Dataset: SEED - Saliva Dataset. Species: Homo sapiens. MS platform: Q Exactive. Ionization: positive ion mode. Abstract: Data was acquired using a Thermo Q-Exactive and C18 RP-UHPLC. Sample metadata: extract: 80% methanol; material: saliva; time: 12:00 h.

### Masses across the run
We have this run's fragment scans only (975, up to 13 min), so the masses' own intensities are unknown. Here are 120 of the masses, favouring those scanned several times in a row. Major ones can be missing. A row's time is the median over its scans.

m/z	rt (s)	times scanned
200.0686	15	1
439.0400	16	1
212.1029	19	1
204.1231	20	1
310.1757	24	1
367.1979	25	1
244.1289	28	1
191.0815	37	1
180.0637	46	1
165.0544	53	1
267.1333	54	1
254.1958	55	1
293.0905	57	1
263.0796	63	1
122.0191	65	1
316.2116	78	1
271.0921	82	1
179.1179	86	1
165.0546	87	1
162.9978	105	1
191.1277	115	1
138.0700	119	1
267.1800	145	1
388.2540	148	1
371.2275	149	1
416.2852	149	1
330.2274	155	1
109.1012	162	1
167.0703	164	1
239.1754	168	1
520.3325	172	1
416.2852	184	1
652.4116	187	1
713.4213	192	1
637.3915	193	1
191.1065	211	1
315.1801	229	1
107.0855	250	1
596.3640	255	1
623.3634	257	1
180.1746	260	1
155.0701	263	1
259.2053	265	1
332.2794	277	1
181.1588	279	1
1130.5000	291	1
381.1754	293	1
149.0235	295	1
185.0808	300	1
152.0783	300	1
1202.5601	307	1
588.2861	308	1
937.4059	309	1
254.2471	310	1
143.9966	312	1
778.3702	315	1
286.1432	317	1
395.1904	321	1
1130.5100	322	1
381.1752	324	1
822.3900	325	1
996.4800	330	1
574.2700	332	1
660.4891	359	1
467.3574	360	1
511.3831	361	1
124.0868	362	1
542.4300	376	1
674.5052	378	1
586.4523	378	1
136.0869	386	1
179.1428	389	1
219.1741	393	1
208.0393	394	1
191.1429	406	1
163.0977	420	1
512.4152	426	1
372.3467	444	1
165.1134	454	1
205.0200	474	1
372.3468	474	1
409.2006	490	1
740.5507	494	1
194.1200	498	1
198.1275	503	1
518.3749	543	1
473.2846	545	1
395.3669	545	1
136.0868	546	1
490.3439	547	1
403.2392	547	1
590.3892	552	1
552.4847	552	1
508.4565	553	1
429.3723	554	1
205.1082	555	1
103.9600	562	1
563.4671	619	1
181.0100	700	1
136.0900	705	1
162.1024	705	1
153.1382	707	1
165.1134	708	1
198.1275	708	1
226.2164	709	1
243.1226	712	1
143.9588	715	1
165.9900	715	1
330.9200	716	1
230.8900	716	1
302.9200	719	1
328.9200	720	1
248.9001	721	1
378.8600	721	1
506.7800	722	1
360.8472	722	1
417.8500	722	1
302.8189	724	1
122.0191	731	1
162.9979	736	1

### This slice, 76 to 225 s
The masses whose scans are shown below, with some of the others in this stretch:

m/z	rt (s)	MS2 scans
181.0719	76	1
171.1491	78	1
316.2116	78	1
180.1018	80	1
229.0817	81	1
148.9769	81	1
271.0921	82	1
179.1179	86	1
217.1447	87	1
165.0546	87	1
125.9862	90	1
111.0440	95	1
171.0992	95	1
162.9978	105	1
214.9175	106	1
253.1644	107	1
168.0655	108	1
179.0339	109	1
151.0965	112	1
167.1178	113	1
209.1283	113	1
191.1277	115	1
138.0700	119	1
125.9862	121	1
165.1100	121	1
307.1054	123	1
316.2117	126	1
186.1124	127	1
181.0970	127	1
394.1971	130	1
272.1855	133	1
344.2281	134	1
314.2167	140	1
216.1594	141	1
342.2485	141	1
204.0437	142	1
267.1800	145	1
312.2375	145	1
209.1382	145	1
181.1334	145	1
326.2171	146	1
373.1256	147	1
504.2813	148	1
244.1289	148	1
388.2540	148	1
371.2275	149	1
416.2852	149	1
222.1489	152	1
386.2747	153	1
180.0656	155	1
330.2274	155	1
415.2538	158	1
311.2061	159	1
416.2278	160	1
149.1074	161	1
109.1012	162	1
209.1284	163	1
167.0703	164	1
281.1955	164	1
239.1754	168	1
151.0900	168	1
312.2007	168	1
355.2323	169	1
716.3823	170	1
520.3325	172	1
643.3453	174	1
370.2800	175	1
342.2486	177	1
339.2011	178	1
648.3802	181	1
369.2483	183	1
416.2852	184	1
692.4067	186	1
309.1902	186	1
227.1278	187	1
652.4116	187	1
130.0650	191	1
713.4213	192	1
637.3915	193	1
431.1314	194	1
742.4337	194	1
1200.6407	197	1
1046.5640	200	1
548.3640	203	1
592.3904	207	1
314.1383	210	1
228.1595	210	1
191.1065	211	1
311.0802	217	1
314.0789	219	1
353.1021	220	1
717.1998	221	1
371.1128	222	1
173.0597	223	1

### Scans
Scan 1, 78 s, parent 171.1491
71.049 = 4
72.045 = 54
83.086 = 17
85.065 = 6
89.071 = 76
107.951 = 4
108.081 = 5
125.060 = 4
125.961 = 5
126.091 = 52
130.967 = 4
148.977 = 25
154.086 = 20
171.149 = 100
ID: Likely formula C9H18N2O ([M+H]+, ion C9H19N2O+).
Candidates for C9H18N2O [M+H]+, with the chance of each:
3-Cyclohexyl-1,1-dimethylurea, CN(C)C(=O)NC1CCCCC1, p=31%
not listed, p=69%
Annotated peaks:
171.149 = precursor
126.091 = C7H12NO+ (C2H7N lost)
108.081 = C7H10N+
89.071 = C3H9N2O+ (C6H10 lost)
85.065 = C5H9O+ (C4H10N2 lost)
83.086 = C6H11+ (C3H8N2O lost)
72.045 = C3H6NO+ (C6H13N lost)
71.049 = C4H7O+

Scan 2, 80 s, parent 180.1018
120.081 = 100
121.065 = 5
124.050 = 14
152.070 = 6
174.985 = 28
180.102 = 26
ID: Likely formula C10H13NO2 ([M+H]+, ion C10H14NO2+).
Candidates for C10H13NO2 [M+H]+, with the chance of each:
Methyl l-phenylalaninate, COC(=O)C(N)Cc1ccccc1, p=39%
not listed, p=61%
Annotated peaks:
180.102 = precursor
152.070 = C8H10NO2+ (C2H4 lost)
121.065 = C8H9O+ (C2H5NO lost)
120.081 = C8H10N+ (C2H4O2 lost)

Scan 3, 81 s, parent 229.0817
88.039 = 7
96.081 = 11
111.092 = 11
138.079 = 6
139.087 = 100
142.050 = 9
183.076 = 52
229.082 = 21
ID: Composition C9H13N2O5+; not identified further. Class: Carboxylic acids and derivatives.
Annotated peaks:
229.082 = precursor
183.076 = C8H11N2O3+ (CH2O2 lost)
142.050 = C6H8NO3+ (C3H5NO2 lost)
139.087 = C7H11N2O+ (C2H2O4 lost)
111.092 = C6H11N2+
96.081 = C6H10N+
88.039 = C3H6NO2+

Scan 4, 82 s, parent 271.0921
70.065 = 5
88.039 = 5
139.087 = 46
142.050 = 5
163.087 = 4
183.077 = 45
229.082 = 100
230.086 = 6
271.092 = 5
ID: Likely formula C11H14N2O6 ([M+H]+, ion C11H15N2O6+). Class: Carboxylic acids and derivatives.
Annotated peaks:
271.092 = precursor
229.082 = C9H13N2O5+ (C2H2O lost)
183.077 = C8H11N2O3+ (C3H4O3 lost)
163.087 = C9H11N2O+
142.050 = C6H8NO3+
139.087 = C7H11N2O+
88.039 = C3H6NO2+
70.065 = C4H8N+

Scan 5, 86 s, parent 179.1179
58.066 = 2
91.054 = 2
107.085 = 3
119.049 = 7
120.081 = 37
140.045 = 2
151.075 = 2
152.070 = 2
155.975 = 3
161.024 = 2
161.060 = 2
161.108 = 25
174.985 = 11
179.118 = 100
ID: Composition C10H15N2O+; not identified further.
Annotated peaks:
179.118 = precursor
161.108 = C10H13N2+ (H2O lost)
120.081 = C8H10N+ (C2H5NO lost)
119.049 = C8H7O+ (C2H8N2 lost)
107.085 = C8H11+ (C2H4N2O lost)
91.054 = C7H7+ (C3H8N2O lost)
58.066 = C3H8N+

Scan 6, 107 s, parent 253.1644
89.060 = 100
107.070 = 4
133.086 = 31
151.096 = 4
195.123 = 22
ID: Likely formula C11H24O6 ([M+H]+, ion C11H25O6+). Class: Organooxygen compounds.
Candidates for C11H24O6 [M+H]+, with the chance of each:
CC(CO)OCCOCCOCCOCCO (in silico), p=11%
not listed, p=89%
Annotated peaks:
195.123 = C8H19O5+ (C3H6O lost)
151.096 = C6H15O4+
133.086 = C6H13O3+
107.070 = C4H11O3+
89.060 = C4H9O2+

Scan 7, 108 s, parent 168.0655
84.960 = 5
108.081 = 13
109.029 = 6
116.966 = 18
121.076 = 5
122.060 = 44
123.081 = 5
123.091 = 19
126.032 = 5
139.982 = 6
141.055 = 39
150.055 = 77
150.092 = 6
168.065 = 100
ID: Likely formula C8H9NO3 ([M+H]+, ion C8H10NO3+).
Annotated peaks:
168.065 = precursor
150.055 = C8H8NO2+ (H2O lost)
141.055 = C7H9O3+ (HCN lost)
122.060 = C7H8NO+ (CH2O2 lost)
109.029 = C6H5O2+ (C2H5NO lost)

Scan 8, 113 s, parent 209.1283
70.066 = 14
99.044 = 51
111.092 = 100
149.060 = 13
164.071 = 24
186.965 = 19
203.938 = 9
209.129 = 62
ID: Composition C11H17N2O2+; not identified further.
Annotated peaks:
209.129 = precursor
164.071 = C9H10NO2+ (C2H7N lost)
149.060 = C9H9O2+ (C2H8N2 lost)
111.092 = C6H11N2+ (C5H6O2 lost)
99.044 = C5H7O2+
70.066 = C4H8N+

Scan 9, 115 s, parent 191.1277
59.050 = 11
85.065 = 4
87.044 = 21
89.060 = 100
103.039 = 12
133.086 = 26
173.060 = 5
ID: Composition C9H19O4+; not identified further.
Candidates for C9H18O4 [M+H]+, with the chance of each:
2-[2-(2-prop-1-en-2-yloxyethoxy)ethoxy]ethanol, C=C(C)OCCOCCOCCO, p=14%
2,2-dimethyl-1,3,6,9-tetraoxacycloundecane, CC1(C)OCCOCCOCCO1, p=12%
2-methyl-1,4,7,10-tetraoxacyclododecane, CC1COCCOCCOCCO1, p=4%
not listed, p=70%
Annotated peaks:
133.086 = C6H13O3+ (C3H6O lost)
103.039 = C4H7O3+ (C5H12O lost)
89.060 = C4H9O2+
87.044 = C4H7O2+
85.065 = C5H9O+
59.050 = C3H7O+

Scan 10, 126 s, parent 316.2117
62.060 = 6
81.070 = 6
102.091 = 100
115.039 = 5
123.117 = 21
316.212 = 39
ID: Likely formula C16H29NO5 ([M+H]+, ion C16H30NO5+). Class: Fatty Acyls.
Candidates for C16H29NO5 [M+H]+, with the chance of each:
COC(=O)CCC(=O)OCCN1C(C)(C)CC(O)CC1(C)C, p=11%
CC1(C)CC(OC(=O)CCCC(=O)O)CC(C)(C)N1CCO (in silico), p=3%
COC(=O)CCC(=O)OC1CC(C)(C)N(CCO)C(C)(C)C1 (in silico), p=3%
not listed, p=83%
Annotated peaks:
316.212 = precursor
123.117 = C9H15+
115.039 = C5H7O3+
102.091 = C5H12NO+
81.070 = C6H9+
62.060 = C2H8NO+

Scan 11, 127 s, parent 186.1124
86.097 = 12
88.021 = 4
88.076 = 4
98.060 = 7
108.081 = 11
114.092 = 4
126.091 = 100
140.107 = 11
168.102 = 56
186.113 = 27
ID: Composition C9H16NO3+; not identified further.
Annotated peaks:
186.113 = precursor
168.102 = C9H14NO2+ (H2O lost)
140.107 = C8H14NO+ (CH2O2 lost)
126.091 = C7H12NO+ (C2H4O2 lost)
114.092 = C6H12NO+ (C3H4O2 lost)
108.081 = C7H10N+ (C2H6O3 lost)
98.060 = C5H8NO+ (C4H8O2 lost)
88.076 = C4H10NO+ (C5H6O2 lost)
86.097 = C5H12N+

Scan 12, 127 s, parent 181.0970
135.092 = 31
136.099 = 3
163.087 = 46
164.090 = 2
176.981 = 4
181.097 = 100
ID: Composition C9H13N2O2+; not identified further.
Annotated peaks:
181.097 = precursor
163.087 = C9H11N2O+ (H2O lost)
135.092 = C8H11N2+ (CH2O2 lost)

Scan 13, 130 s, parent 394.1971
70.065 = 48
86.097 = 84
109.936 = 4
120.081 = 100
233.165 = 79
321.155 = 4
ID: Likely formula C19H27N3O6 ([M+H]+, ion C19H28N3O6+). Class: Carboxylic acids and derivatives.
Candidates for C19H27N3O6 [M+H]+, with the chance of each:
Ile-Phe-Asp, CCC(C)C(N)C(=O)NC(Cc1ccccc1)C(=O)NC(CC(=O)O)C(=O)O, p=51%
Leu-Phe-Asp, CC(C)CC(N)C(=O)NC(Cc1ccccc1)C(=O)NC(CC(=O)O)C(=O)O, p=9%
not listed, p=40%
Annotated peaks:
233.165 = C14H21N2O+
120.081 = C8H10N+
86.097 = C5H12N+
70.065 = C4H8N+

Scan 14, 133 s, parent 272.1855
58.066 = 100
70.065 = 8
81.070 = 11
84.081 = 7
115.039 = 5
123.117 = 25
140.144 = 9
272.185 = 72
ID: Likely formula C14H25NO4 ([M+H]+, ion C14H26NO4+). Class: Fatty Acyls.
Candidates for C14H25NO4 [M+H]+, with the chance of each:
COC(=O)CCC(=O)OC1CC(C)(C)NC(C)(C)C1, p=25%
CC1(C)CC(OC(=O)CCCC(=O)O)CC(C)(C)N1, p=23%
CC(CC(=O)OC1CC(C)(C)NC(C)(C)C1)C(=O)O, p=4%
not listed, p=48%
Annotated peaks:
272.185 = precursor
140.144 = C9H18N+
123.117 = C9H15+
115.039 = C5H7O3+
84.081 = C5H10N+
81.070 = C6H9+
70.065 = C4H8N+
58.066 = C3H8N+

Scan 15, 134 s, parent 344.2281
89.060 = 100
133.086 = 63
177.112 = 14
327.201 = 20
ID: heptaethylene glycol, OCCOCCOCCOCCOCCOCCOCCO; C14H30O8, [M+NH4]+. No standard was run. Class: Organooxygen compounds.
Candidates for C14H30O8 [M+NH4]+, with the chance of each:
heptaethylene glycol, OCCOCCOCCOCCOCCOCCOCCO, p=96%
not listed, p=4%
Annotated peaks:
327.201 = C14H31O8+ (NH3 lost)
177.112 = C8H17O4+ (piece *CCOCCOCCOCCO)
133.086 = C6H13O3+ (piece *CCOCCOCCO)
89.060 = C4H9O2+ (piece *CCOCCO)

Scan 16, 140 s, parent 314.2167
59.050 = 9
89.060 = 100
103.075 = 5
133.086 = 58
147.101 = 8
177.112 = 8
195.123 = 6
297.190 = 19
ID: Likely formula C13H28O7 ([M+NH4]+, ion C13H32NO7+). Class: Organooxygen compounds.
Annotated peaks:
297.190 = C13H29O7+ (NH3 lost)
195.123 = C8H19O5+
147.101 = C7H15O3+
133.086 = C6H13O3+
103.075 = C5H11O2+
89.060 = C4H9O2+
59.050 = C3H7O+

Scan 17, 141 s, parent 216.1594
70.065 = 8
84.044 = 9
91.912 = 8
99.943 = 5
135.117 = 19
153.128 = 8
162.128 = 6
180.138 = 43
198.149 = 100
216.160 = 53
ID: Likely formula C11H21NO3 ([M+H]+, ion C11H22NO3+).
Annotated peaks:
216.160 = precursor
198.149 = C11H20NO2+ (H2O lost)
180.138 = C11H18NO+ (2 H2O lost)
162.128 = C11H16N+ (3 H2O lost)
153.128 = C10H17O+ (CH5NO2 lost)
135.117 = C10H15+
84.044 = C4H6NO+
70.065 = C4H8N+

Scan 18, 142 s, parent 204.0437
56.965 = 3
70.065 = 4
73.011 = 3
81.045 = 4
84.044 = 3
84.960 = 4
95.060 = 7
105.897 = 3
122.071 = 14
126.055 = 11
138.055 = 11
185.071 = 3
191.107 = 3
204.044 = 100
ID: Composition C6H10N3O3S+; not identified further. This ion alone may not settle the call.
Annotated peaks:
204.044 = precursor
126.055 = C6H8NO2+ (H2N2OS lost)
122.071 = C6H8N3+ (H2O3S lost)
95.060 = C5H7N2+
84.044 = C4H6NO+
81.045 = C4H5N2+
73.011 = C3H5S+
70.065 = C4H8N+

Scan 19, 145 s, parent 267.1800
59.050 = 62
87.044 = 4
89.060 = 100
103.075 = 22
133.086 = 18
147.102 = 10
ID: Composition C12H27O6+; not identified further. Class: Organooxygen compounds.
Annotated peaks:
147.102 = C7H15O3+
133.086 = C6H13O3+
103.075 = C5H11O2+
89.060 = C4H9O2+
87.044 = C4H7O2+
59.050 = C3H7O+

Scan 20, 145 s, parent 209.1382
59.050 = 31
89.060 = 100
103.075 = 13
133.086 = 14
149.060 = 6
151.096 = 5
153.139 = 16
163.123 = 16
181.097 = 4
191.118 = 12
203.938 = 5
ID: Likely formula C9H20O5 ([M+H]+, ion C9H21O5+). Class: Organooxygen compounds.
Candidates for C9H20O5 [M+H]+, with the chance of each:
COCCOCCOCCOCCO, p=19%
3-[2-[2-(2-hydroxyethoxy)ethoxy]ethoxy]propan-1-ol, OCCCOCCOCCOCCO (in silico), p=5%
2-[2-[2-(2-hydroxyethoxy)ethoxy]ethoxy]propan-1-ol, CC(CO)OCCOCCOCCO (in silico), p=3%
not listed, p=73%
Annotated peaks:
151.096 = C6H15O4+ (C3H6O lost)
133.086 = C6H13O3+ (C3H8O2 lost)
103.075 = C5H11O2+
89.060 = C4H9O2+
59.050 = C3H7O+

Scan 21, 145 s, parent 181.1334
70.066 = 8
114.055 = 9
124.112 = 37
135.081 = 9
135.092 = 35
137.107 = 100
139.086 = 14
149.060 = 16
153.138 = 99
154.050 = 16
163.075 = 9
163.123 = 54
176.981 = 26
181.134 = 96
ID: Composition C10H17N2O+; not identified further.
Annotated peaks:
181.134 = precursor
163.123 = C10H15N2+ (H2O lost)
153.138 = C9H17N2+ (CO lost)
139.086 = C7H11N2O+ (C3H6 lost)
137.107 = C8H13N2+ (C2H4O lost)
135.092 = C8H11N2+ (C2H6O lost)
135.081 = C9H11O+ (CH6N2 lost)
124.112 = C8H14N+ (C2H3NO lost)
70.066 = C4H8N+

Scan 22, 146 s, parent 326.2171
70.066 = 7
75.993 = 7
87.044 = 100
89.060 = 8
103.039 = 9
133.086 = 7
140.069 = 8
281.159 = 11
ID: Likely formula C14H28O7 ([M+NH4]+, ion C14H32NO7+).
Candidates for C14H28O7 [M+NH4]+, with the chance of each:
CCOCCOCCOCCOCCOCCOC(C)=O, p=25%
not listed, p=75%
Annotated peaks:
281.159 = C12H25O7+ (C2H7N lost)
133.086 = C6H13O3+
103.039 = C4H7O3+
89.060 = C4H9O2+
87.044 = C4H7O2+

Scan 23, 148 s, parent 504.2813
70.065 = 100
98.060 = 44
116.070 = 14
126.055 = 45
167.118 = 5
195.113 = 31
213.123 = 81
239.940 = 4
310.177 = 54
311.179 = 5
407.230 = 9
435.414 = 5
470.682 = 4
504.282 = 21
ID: Likely formula C25H37N5O6 ([M+H]+, ion C25H38N5O6+).
Candidates for C25H37N5O6 [M+H]+, with the chance of each:
O=C(O)C1CCCN1C(=O)C1CCCN1C(=O)C1CCCN1C(=O)C1CCCN1C(=O)C1CCCN1, p=54%
not listed, p=46%
Annotated peaks:
504.282 = precursor
310.177 = C15H24N3O4+
213.123 = C10H17N2O3+
195.113 = C10H15N2O2+
167.118 = C9H15N2O+
126.055 = C6H8NO2+
116.070 = C5H10NO2+
98.060 = C5H8NO+
70.065 = C4H8N+

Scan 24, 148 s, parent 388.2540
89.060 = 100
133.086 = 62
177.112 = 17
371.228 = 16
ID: Octaethylene glycol, OCCOCCOCCOCCOCCOCCOCCOCCO; C16H34O9, [M+NH4]+. No standard was run. Class: Organooxygen compounds.
Candidates for C16H34O9 [M+NH4]+, with the chance of each:
Octaethylene glycol, OCCOCCOCCOCCOCCOCCOCCOCCO, p=90%
not listed, p=10%
Annotated peaks:
371.228 = C16H35O9+ (NH3 lost)
177.112 = C8H17O4+ (piece *CCOCCOCCOCCO)
133.086 = C6H13O3+ (piece *CCOCCOCCO)
89.060 = C4H9O2+ (piece *CCOCCO)

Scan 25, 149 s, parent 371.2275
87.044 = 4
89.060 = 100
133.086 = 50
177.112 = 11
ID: Comes out with scan 24, and the two masses fit one molecule, C16H34O9, as [M+NH4]+ there and [M+H]+ here. Octaethylene glycol, OCCOCCOCCOCCOCCOCCOCCOCCO; C16H34O9, [M+H]+. No standard was run. Class: Organooxygen compounds.
Candidates for C16H34O9 [M+H]+, with the chance of each:
Octaethylene glycol, OCCOCCOCCOCCOCCOCCOCCOCCO, p=92%
not listed, p=8%
Annotated peaks:
177.112 = C8H17O4+ (piece *CCOCCOCCOCCO)
133.086 = C6H13O3+ (piece *CCOCCOCCO)
89.060 = C4H9O2+ (piece *CCOCCO)
87.044 = C4H7O2+

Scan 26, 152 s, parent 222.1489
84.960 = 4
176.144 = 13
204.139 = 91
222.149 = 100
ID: Composition C13H20NO2+; not identified further.
Annotated peaks:
222.149 = precursor
204.139 = C13H18NO+ (H2O lost)
176.144 = C12H18N+ (CH2O2 lost)

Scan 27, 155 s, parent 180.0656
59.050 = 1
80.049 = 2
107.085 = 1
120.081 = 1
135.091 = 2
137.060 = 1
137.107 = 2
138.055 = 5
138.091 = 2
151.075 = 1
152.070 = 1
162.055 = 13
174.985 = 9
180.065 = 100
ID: Likely formula C9H9NO3 ([M+H]+, ion C9H10NO3+).
Candidates for C9H9NO3 [M+H]+, with the chance of each:
3-hydroxy-2-methyl-2,3-dihydro-1H-indole-5,6-dione, CC1NC2=CC(=O)C(=O)C=C2C1O, p=16%
6-hydroxy-4,5-dihydro-3H-1,5-benzoxazepin-2-one, O=C1CCNc2c(O)cccc2O1, p=8%
Adrenochrome, CN1CC(O)C2=CC(=O)C(=O)C=C21, p=7%
not listed, p=69%
Annotated peaks:
180.065 = precursor
162.055 = C9H8NO2+ (H2O lost)
152.070 = C8H10NO2+ (CO lost)
138.055 = C7H8NO2+ (C2H2O lost)
137.060 = C8H9O2+ (HNCO lost)
80.049 = C5H6N+
59.050 = C3H7O+

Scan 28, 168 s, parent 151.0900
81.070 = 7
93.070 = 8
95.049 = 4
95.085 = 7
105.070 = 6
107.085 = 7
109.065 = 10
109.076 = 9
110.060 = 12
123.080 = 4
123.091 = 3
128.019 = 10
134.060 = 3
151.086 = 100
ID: No confident formula. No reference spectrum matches.

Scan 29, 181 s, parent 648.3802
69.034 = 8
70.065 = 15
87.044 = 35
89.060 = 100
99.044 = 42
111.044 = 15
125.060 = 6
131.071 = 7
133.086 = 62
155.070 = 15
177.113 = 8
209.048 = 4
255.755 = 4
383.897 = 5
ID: Likely formula C28H54O15 ([M+NH4]+, ion C28H58NO15+).
Candidates for C28H54O15 [M+NH4]+, with the chance of each:
OCCOCCOCCOCCOCCOCCOC1COC2C(OCCOCCOCCOCCOCCO)COC12 (in silico), p=14%
not listed, p=86%
Annotated peaks:
177.113 = C8H17O4+
155.070 = C8H11O3+
133.086 = C6H13O3+
131.071 = C6H11O3+
125.060 = C7H9O2+
111.044 = C6H7O2+
99.044 = C5H7O2+
89.060 = C4H9O2+
87.044 = C4H7O2+
69.034 = C4H5O+

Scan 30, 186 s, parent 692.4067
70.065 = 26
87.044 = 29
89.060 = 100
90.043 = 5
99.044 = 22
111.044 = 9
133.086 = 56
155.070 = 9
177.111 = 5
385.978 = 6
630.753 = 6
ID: Composition C30H62NO16+; not identified further.
Annotated peaks:
177.111 = C8H17O4+
155.070 = C8H11O3+
133.086 = C6H13O3+
111.044 = C6H7O2+
99.044 = C5H7O2+
89.060 = C4H9O2+
87.044 = C4H7O2+

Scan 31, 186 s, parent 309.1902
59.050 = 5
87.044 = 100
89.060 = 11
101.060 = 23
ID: Ion formula probably C14H29O7+. This ion alone may not settle the call.
Annotated peaks:
101.060 = C5H9O2+
89.060 = C4H9O2+
87.044 = C4H7O2+
59.050 = C3H7O+

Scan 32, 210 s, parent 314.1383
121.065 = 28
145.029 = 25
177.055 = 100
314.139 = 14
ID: Composition C18H20NO4+; not identified further. Class: Phenols.
Annotated peaks:
314.139 = precursor
177.055 = C10H9O3+
145.029 = C9H5O2+
121.065 = C8H9O+

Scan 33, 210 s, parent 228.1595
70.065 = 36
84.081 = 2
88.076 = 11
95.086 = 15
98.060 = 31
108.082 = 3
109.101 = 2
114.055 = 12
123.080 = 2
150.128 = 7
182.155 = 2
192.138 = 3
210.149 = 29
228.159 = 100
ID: Composition C12H22NO3+; not identified further.
Annotated peaks:
228.159 = precursor
210.149 = C12H20NO2+ (H2O lost)
192.138 = C12H18NO+ (2 H2O lost)
182.155 = C11H20NO+ (CH2O2 lost)
150.128 = C10H16N+ (C2H6O3 lost)
123.080 = C8H11O+
114.055 = C5H8NO2+
109.101 = C8H13+
108.082 = C7H10N+
98.060 = C5H8NO+
95.086 = C7H11+
88.076 = C4H10NO+
84.081 = C5H10N+
70.065 = C4H8N+

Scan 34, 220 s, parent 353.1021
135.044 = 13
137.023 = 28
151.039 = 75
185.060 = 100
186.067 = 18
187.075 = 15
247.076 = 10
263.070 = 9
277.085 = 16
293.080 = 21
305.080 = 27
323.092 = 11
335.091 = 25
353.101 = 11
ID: Level 3: related to the [M+H-H2O]+ ion of Sesamin, c1cc2c(cc1C1OCC3C(c4ccc5c(c4)OCO5)OCC13)OCO2, with +O (+15.9949 Da). Ion formula C20H17O6+. The formula is firmer than the structure.
Annotated peaks:
353.101 = precursor
335.091 = C20H15O5+ (H2O lost)
323.092 = C19H15O5+ (CH2O lost)
305.080 = C19H13O4+ (CH4O2 lost)
293.080 = C18H13O4+ (C2H4O2 lost)
277.085 = C18H13O3+ (C2H4O3 lost)
263.070 = C17H11O3+ (C3H6O3 lost)
247.076 = C17H11O2+
187.075 = C12H11O2+
185.060 = C12H9O2+
151.039 = C8H7O3+
135.044 = C8H7O2+

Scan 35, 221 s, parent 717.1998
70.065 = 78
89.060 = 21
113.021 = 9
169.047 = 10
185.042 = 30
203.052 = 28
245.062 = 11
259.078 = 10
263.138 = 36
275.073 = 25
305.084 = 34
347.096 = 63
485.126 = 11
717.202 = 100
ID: Fragments with one fitting formula: 89.060 C4H9O2+, 70.065 C4H8N+. Commonly read as 89.060 (polyethylene glycol unit), 70.065 (proline immonium), though other structures fit. No confident formula. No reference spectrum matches.

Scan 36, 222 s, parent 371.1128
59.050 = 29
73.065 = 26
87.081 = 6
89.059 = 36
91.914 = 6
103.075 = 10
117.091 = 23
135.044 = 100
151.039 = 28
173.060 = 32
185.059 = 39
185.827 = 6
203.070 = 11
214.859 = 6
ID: Ion formula probably C20H19O7+.
Annotated peaks:
203.070 = C12H11O3+
185.059 = C12H9O2+
173.060 = C11H9O2+
151.039 = C8H7O3+
135.044 = C8H7O2+
103.075 = C5H11O2+
89.059 = C4H9O2+
87.081 = C5H11O+
73.065 = C4H9O+
59.050 = C3H7O+

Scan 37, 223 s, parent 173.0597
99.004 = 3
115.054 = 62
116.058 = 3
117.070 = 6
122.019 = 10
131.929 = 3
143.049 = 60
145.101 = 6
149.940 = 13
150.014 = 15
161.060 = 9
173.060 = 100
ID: Ion formula probably C11H9O2+. This ion alone may not settle the call.
Annotated peaks:
173.060 = precursor
143.049 = C10H7O+ (CH2O lost)
117.070 = C9H9+ (C2O2 lost)
115.054 = C9H7+ (C2H2O2 lost)

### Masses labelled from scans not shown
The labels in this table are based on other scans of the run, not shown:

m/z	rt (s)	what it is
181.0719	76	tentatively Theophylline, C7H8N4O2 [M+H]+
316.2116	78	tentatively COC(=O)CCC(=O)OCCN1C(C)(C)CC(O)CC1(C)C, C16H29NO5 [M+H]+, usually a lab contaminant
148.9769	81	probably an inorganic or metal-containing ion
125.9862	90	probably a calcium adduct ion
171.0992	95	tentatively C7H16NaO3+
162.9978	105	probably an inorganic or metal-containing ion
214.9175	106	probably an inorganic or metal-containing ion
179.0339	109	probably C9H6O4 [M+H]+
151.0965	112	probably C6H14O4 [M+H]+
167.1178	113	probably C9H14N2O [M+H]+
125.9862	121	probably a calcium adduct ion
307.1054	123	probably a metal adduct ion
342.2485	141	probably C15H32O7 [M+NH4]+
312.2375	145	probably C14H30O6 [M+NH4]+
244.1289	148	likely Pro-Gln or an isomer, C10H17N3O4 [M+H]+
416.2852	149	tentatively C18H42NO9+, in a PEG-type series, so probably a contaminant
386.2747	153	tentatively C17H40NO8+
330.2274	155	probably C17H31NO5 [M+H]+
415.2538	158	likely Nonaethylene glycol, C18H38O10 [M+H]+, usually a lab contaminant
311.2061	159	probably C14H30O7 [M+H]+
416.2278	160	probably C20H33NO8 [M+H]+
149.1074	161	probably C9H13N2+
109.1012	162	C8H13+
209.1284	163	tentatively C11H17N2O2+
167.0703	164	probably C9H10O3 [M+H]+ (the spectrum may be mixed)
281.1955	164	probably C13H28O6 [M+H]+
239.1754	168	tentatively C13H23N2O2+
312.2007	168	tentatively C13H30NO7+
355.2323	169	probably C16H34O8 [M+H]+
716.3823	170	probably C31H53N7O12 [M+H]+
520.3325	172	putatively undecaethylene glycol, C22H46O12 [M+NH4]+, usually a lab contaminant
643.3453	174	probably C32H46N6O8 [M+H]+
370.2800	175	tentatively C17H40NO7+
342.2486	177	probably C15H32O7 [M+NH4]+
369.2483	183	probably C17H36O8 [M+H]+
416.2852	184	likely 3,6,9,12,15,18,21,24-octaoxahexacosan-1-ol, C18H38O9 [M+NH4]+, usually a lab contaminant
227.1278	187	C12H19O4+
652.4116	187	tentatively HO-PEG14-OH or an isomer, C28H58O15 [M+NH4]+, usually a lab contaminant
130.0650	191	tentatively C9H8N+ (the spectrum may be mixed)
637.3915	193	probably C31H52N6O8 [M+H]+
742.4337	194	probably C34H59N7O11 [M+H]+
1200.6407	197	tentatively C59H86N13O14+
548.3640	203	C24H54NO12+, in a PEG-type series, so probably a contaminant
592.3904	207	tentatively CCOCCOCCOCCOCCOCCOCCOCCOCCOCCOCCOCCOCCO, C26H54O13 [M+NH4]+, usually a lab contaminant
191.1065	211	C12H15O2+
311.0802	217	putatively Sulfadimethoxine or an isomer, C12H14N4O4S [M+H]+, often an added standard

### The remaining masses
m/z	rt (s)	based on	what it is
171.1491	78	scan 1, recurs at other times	probably C9H18N2O [M+H]+ (perhaps background, or a peak's tail)
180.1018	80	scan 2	probably C10H13NO2 [M+H]+
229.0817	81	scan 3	C9H13N2O5+
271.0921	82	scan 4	probably C11H14N2O6 [M+H]+
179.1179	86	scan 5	C10H15N2O+
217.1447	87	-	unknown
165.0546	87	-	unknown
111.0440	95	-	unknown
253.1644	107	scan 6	probably C11H24O6 [M+H]+
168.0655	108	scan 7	probably C8H9NO3 [M+H]+
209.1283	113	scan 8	C11H17N2O2+
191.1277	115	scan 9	C9H19O4+
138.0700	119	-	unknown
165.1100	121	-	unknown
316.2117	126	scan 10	probably C16H29NO5 [M+H]+
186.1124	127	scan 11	C9H16NO3+
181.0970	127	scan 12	C9H13N2O2+
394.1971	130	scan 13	probably C19H27N3O6 [M+H]+
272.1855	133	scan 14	probably C14H25NO4 [M+H]+
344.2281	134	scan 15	heptaethylene glycol, C14H30O8 [M+NH4]+, usually a lab contaminant
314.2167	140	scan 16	probably C13H28O7 [M+NH4]+
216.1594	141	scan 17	probably C11H21NO3 [M+H]+
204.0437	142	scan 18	probably C6H10N3O3S+
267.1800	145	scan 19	C12H27O6+
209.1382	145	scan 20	probably C9H20O5 [M+H]+
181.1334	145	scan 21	C10H17N2O+
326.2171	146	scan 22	probably C14H28O7 [M+NH4]+
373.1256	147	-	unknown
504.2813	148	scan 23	probably C25H37N5O6 [M+H]+
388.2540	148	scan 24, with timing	probably [M+NH4]+ of the molecule that gives 371.2275 (Octaethylene glycol), usually a lab contaminant
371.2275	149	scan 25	Octaethylene glycol, C16H34O9 [M+H]+, usually a lab contaminant
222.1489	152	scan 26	C13H20NO2+
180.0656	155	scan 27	probably C9H9NO3 [M+H]+
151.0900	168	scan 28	unknown
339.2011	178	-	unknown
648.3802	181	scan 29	probably C28H54O15 [M+NH4]+
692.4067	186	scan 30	C30H62NO16+
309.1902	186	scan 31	tentatively C14H29O7+
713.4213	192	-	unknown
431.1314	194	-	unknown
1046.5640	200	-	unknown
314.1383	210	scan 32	C18H20NO4+
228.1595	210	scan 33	C12H22NO3+
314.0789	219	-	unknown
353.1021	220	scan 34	C20H17O6+
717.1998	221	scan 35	unknown
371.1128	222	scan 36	tentatively C20H19O7+
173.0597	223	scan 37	tentatively C11H9O2+

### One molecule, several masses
- At 149 s, 2 masses probably come from one molecule, Octaethylene glycol (C16H34O9), usually a lab contaminant: 371.2275 [M+H]+ and 388.2540 [M+NH4]+.